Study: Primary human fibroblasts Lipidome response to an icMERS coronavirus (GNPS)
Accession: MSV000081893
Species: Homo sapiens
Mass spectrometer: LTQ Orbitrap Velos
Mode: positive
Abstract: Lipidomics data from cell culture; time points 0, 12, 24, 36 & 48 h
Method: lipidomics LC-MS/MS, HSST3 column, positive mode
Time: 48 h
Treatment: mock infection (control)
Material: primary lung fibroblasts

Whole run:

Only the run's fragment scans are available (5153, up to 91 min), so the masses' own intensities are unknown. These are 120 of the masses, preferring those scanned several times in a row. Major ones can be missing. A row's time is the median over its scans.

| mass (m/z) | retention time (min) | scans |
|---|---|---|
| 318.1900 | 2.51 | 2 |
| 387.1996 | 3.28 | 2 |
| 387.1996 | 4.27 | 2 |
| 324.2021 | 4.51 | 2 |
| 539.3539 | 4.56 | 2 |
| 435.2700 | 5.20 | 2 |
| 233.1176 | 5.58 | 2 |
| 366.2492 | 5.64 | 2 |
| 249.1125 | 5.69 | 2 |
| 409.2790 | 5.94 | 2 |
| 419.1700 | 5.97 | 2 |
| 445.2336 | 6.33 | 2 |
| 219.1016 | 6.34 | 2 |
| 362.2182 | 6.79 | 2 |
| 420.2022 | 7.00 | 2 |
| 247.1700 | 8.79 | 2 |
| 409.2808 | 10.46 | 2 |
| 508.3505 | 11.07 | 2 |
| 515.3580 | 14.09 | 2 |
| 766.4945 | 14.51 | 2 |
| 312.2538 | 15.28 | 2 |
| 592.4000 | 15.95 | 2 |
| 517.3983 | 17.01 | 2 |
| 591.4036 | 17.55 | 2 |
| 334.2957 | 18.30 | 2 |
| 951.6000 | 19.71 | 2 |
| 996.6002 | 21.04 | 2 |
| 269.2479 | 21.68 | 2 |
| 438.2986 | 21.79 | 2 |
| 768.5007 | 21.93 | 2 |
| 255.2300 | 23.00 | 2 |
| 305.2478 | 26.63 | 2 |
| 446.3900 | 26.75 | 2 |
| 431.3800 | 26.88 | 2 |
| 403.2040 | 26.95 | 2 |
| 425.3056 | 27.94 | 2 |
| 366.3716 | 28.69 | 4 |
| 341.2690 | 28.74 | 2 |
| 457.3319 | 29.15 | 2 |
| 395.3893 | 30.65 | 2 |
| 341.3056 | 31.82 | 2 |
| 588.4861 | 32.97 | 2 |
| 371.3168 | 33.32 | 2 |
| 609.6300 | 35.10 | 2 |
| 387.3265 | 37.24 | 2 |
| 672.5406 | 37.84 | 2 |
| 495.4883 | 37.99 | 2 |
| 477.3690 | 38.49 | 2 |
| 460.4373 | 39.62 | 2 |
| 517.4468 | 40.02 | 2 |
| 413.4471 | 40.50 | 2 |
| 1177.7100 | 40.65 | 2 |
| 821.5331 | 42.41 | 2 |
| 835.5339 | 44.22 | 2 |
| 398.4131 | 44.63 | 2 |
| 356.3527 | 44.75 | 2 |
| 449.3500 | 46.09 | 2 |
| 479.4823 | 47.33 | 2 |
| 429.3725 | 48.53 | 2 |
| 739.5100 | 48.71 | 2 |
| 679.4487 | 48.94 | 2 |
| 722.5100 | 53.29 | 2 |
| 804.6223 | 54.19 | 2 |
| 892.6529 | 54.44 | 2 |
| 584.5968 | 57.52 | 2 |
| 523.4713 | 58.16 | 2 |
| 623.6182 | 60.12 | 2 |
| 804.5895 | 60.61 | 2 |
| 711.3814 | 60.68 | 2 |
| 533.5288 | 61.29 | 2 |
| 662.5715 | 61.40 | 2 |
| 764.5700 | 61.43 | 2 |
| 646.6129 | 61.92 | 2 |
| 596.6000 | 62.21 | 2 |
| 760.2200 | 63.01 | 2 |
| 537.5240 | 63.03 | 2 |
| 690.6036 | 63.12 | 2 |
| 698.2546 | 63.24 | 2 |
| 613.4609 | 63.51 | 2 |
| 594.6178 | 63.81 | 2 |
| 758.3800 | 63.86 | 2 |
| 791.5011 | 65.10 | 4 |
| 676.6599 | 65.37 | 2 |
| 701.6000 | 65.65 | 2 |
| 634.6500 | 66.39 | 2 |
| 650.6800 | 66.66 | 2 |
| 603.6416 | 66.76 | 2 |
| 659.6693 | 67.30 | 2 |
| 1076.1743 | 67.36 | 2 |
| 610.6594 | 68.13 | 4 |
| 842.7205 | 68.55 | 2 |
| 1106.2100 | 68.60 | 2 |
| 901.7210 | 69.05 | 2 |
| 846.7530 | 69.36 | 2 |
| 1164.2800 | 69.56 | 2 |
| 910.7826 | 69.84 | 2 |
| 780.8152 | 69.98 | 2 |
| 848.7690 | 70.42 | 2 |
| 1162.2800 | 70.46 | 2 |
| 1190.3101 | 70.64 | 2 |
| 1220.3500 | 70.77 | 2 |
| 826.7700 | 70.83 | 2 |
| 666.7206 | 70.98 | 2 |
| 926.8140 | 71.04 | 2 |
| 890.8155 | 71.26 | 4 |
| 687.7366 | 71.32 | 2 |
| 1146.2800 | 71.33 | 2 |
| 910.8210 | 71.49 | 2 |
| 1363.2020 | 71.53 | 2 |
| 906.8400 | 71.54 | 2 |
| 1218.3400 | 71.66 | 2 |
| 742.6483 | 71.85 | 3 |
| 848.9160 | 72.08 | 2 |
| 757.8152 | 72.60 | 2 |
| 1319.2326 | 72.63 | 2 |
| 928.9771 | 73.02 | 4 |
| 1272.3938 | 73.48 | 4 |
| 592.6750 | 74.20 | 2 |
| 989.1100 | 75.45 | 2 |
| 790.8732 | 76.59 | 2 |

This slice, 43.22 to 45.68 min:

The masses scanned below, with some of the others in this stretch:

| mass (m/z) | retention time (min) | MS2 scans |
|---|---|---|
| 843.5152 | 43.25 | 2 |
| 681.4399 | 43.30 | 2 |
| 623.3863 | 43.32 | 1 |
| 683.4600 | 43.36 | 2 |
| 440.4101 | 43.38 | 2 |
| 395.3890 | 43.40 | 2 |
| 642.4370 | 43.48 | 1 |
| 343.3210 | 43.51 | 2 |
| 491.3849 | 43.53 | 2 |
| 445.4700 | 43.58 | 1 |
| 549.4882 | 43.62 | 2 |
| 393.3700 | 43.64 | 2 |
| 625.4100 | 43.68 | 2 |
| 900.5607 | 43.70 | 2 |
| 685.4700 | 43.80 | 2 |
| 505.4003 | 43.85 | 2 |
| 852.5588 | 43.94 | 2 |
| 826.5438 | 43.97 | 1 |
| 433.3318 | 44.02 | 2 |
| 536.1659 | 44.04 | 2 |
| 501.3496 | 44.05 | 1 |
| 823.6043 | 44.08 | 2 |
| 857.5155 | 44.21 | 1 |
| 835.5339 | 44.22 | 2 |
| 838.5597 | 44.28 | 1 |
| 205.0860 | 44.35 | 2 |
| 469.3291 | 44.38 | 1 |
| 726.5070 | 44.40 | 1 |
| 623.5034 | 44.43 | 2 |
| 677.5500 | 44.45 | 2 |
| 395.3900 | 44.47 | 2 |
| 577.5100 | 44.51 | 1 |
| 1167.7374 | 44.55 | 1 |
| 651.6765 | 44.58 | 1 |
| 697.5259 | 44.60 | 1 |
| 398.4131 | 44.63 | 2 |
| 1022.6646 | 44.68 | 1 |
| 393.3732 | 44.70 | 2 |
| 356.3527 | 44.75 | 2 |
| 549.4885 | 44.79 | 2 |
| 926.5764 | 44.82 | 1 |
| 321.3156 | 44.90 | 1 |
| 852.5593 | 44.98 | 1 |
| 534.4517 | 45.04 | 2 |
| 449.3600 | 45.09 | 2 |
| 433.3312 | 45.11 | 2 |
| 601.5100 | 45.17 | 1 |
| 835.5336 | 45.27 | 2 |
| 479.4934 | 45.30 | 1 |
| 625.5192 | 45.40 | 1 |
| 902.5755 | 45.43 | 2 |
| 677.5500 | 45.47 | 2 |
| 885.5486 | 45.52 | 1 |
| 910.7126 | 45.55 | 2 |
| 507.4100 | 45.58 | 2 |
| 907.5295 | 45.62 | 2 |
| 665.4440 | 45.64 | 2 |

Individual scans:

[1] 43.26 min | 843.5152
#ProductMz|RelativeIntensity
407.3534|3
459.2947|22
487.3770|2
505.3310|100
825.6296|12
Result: Ion formula probably C46H77NaO10P+.

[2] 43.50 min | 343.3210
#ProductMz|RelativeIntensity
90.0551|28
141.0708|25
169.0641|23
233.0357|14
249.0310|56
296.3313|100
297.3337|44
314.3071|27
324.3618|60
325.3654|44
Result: Ion formula probably C21H43O3+. A better scan would help confirm this.

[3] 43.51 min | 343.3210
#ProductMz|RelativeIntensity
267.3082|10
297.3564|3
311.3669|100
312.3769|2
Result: Ion formula probably C21H43O3+. Some main peaks are unassigned, so the spectrum may be mixed.

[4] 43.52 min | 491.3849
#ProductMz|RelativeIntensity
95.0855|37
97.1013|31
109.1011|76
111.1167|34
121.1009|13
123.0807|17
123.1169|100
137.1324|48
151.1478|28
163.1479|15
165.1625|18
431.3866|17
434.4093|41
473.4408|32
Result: Formula candidates: C29H51N2O4+, score 0.50. Assuming C29H51N2O4+: fragments: 165.1625 C12H21+, 163.1479 C12H19+, 151.1478 C11H19+, 137.1324 C10H17+, 123.1169 C9H15+, 123.0807 C8H11O+, 121.1009 C9H13+, 111.1167 C8H15+, 109.1011 C8H13+, 97.1013 C7H13+, 95.0855 C7H11+.

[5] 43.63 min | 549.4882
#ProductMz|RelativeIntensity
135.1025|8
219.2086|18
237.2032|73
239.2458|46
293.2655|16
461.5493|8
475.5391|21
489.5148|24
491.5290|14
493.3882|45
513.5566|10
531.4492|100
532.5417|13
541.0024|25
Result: Composition C35H65O4+; not identified further. A better scan would help confirm this.

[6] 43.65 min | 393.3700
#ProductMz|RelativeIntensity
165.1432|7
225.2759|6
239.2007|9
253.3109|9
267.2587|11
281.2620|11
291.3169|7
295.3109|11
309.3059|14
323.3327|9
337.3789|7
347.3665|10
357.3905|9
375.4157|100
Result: Ion formula probably C26H49O2+. A better scan would help confirm this. Some main peaks are unassigned, so the spectrum may be mixed.

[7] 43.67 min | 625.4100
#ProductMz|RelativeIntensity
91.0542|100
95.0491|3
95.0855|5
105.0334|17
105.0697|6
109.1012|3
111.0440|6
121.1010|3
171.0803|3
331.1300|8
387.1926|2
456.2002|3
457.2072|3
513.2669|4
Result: By mass alone: 105.0697 C8H9+, 95.0855 C7H11+, 91.0542 C7H7+. Possible markers: 91.0542 (benzyl or tropylium).

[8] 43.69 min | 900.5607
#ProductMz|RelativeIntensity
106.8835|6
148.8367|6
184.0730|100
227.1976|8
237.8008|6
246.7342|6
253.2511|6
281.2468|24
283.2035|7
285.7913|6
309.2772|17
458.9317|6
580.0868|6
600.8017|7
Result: Ion formula probably C47H83NO13P+. This ion alone may not settle the call. Estimated probability 0.56.
Assigned peaks: 184.0730 C5H15NO4P+; 253.2511 C17H33O+; 281.2468 C18H33O2+; 309.2772 C20H37O2+

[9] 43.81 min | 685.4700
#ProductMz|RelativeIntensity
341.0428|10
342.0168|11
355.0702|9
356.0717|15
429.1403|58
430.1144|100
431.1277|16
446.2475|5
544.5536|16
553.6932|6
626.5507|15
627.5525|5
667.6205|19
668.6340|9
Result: Reads as siloxane background ion. A better scan would help confirm this. Estimated probability 0.93.

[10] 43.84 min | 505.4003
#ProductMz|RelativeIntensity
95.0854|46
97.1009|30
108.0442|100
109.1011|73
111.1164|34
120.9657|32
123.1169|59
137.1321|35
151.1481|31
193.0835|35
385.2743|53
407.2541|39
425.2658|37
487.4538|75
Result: By mass alone: 151.1481 C11H19+, 137.1321 C10H17+, 123.1169 C9H15+, 111.1164 C8H15+, 109.1011 C8H13+, 97.1009 C7H13+, 95.0854 C7H11+.

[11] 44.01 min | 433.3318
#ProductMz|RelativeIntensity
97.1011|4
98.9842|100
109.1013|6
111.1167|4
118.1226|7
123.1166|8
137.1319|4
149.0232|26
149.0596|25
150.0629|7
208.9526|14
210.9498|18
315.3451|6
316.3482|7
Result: Ion formula probably C27H45O4+. A better scan would help confirm this. Some main peaks are unassigned, so the spectrum may be mixed.

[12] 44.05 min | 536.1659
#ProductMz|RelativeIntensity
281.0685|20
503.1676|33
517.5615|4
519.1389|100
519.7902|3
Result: Reads as siloxane background ion. A better scan would help confirm this. Estimated probability 0.93.

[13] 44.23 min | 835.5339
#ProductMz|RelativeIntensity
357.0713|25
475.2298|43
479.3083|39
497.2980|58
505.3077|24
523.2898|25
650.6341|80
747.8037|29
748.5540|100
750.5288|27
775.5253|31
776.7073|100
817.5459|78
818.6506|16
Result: Ion formula probably C43H80O13P+. This ion alone may not settle the call. Some main peaks are unassigned, so the spectrum may be mixed.

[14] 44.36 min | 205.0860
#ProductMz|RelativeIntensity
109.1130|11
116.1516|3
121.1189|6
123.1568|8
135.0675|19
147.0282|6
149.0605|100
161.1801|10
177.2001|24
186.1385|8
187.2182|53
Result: Ion formula probably C12H13O3+.

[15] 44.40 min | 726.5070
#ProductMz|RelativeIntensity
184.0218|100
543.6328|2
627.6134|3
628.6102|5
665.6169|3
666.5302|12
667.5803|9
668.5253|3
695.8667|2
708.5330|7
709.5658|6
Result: Formula candidates: C40H73NO8P+, score 0.09.

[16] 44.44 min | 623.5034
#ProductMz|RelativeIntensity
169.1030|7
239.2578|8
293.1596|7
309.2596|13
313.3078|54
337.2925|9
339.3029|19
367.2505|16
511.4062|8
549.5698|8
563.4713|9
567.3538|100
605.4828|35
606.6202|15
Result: Composition C41H67O4+; not identified further. A better scan would help confirm this.

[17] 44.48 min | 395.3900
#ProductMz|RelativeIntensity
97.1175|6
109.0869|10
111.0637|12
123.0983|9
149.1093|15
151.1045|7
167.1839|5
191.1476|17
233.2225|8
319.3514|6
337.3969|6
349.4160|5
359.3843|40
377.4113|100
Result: Composition C26H51O2+; not identified further. A better scan would help confirm this. Some main peaks are unassigned, so the spectrum may be mixed.

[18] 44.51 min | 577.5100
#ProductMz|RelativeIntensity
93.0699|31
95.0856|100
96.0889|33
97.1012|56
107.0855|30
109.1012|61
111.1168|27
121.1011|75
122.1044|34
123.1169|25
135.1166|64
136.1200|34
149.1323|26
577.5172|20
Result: By mass alone: 149.1323 C11H17+, 135.1166 C10H15+, 123.1169 C9H15+, 121.1011 C9H13+, 111.1168 C8H15+, 109.1012 C8H13+, 107.0855 C8H11+, 97.1012 C7H13+, 95.0856 C7H11+, 93.0699 C7H9+.

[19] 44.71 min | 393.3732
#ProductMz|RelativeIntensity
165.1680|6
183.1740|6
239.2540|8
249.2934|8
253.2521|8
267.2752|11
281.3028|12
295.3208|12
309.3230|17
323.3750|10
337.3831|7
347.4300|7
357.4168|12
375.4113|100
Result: Ion formula probably C26H49O2+. A better scan would help confirm this. Some main peaks are unassigned, so the spectrum may be mixed.

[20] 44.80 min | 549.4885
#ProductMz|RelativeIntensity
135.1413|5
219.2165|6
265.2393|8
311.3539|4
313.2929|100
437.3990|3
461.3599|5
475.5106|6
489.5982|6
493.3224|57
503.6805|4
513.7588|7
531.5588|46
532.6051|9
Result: Composition C35H65O4+; not identified further. A better scan would help confirm this. Some main peaks are unassigned, so the spectrum may be mixed.

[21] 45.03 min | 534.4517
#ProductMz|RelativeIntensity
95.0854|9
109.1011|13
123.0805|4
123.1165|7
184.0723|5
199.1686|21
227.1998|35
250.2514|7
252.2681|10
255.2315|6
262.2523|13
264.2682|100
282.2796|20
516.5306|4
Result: Ion formula probably C33H60NO4+. Estimated probability 0.64.
Assigned peaks: 95.0854 C7H11+; 109.1011 C8H13+; 123.0805 C8H11O+; 123.1165 C9H15+; 199.1686 C12H23O2+; 227.1998 C14H27O2+; 250.2514 C17H32N+; 252.2681 C17H34N+; 255.2315 C16H31O2+; 262.2523 C18H32N+; 264.2682 C18H34N+; 282.2796 C18H36NO+

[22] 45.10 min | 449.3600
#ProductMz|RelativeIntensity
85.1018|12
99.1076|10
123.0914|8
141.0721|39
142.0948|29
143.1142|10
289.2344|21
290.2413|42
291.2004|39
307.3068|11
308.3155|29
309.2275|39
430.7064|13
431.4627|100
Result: By mass alone: 123.0914 C7H11N2+, 85.1018 C6H13+.

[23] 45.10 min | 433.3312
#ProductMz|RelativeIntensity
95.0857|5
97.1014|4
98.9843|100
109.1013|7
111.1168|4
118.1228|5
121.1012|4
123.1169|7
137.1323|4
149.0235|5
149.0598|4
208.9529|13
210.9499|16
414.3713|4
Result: By mass alone: 123.1169 C9H15+, 109.1013 C8H13+, 95.0857 C7H11+.

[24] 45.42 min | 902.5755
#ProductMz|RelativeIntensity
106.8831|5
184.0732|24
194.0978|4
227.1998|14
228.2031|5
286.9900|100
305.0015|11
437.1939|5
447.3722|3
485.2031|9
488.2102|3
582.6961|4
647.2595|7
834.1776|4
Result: Ion formula probably C47H85NO13P+. A better scan would help confirm this. Estimated probability 0.79.
Assigned peaks: 184.0732 C5H15NO4P+; 227.1998 C14H27O2+

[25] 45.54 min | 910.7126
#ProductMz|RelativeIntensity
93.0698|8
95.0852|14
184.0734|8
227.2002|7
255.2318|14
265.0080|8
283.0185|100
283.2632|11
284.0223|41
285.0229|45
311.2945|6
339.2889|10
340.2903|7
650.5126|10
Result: By mass alone: 95.0852 C7H11+, 93.0698 C7H9+.

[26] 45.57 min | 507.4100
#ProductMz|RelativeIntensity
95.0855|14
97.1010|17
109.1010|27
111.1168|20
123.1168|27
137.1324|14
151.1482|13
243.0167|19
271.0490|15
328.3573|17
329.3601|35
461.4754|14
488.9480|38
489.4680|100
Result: By mass alone: 151.1482 C11H19+, 137.1324 C10H17+, 123.1168 C9H15+, 111.1168 C8H15+, 109.1010 C8H13+, 97.1010 C7H13+, 95.0855 C7H11+.

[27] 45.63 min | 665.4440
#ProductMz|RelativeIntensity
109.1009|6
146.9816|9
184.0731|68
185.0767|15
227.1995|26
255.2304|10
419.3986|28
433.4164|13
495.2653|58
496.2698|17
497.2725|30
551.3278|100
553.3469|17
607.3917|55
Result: By mass alone: 109.1009 C8H13+.

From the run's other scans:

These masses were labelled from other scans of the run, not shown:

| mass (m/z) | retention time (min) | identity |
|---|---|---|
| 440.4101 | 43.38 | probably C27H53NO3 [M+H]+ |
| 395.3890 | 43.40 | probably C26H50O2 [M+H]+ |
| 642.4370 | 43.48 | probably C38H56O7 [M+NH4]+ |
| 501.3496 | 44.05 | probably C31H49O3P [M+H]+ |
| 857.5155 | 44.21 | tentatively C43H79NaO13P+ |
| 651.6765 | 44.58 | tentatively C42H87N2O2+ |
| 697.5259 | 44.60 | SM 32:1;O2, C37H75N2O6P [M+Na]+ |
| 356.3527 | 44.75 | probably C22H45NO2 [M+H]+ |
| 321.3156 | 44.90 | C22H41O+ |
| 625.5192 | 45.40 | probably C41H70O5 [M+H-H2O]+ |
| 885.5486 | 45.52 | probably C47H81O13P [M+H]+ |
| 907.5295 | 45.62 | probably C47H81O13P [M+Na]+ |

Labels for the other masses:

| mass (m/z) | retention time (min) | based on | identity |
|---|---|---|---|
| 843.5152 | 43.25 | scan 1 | tentatively C46H77NaO10P+ |
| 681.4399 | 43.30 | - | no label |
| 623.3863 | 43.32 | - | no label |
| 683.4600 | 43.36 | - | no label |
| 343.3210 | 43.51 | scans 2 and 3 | tentatively C21H43O3+ |
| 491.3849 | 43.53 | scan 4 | no label |
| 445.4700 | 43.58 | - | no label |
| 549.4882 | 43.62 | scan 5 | probably C35H65O4+ |
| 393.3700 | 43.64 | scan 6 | tentatively C26H49O2+ (the spectrum may be mixed) |
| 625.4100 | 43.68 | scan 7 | no label |
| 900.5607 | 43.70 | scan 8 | tentatively C47H83NO13P+ |
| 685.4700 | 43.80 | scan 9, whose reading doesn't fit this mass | no label |
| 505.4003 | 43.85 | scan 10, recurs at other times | no label (perhaps background, or a peak's tail) |
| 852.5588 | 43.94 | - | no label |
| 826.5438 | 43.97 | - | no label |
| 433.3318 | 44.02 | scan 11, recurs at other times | tentatively C27H45O4+ (the spectrum may be mixed) (perhaps background, or a peak's tail) |
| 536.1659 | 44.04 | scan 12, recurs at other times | probably a siloxane background ion (perhaps background, or a peak's tail) |
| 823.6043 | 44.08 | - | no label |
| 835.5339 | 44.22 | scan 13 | tentatively C43H80O13P+ (the spectrum may be mixed) |
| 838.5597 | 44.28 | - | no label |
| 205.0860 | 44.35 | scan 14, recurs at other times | tentatively C12H13O3+ (perhaps background, or a peak's tail) |
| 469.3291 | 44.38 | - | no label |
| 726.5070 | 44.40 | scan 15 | no label |
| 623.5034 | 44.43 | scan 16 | probably C41H67O4+ |
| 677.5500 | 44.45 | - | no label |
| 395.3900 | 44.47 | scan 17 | probably C26H51O2+ (the spectrum may be mixed) |
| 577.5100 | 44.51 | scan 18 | no label |
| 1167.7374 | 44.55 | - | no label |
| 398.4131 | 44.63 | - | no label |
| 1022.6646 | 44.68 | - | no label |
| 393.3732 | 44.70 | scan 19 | tentatively C26H49O2+ (the spectrum may be mixed) |
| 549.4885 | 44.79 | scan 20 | probably C35H65O4+ (the spectrum may be mixed) |
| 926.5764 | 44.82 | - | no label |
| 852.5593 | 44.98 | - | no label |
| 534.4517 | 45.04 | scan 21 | tentatively C33H60NO4+ |
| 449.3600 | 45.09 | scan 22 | no label |
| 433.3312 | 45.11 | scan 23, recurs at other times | no label (perhaps background, or a peak's tail) |
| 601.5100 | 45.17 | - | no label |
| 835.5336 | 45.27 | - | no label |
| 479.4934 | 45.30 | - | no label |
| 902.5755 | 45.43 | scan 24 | tentatively C47H85NO13P+ |
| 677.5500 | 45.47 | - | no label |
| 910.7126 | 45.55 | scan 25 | no label |
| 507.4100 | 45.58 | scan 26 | no label |
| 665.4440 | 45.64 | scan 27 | no label |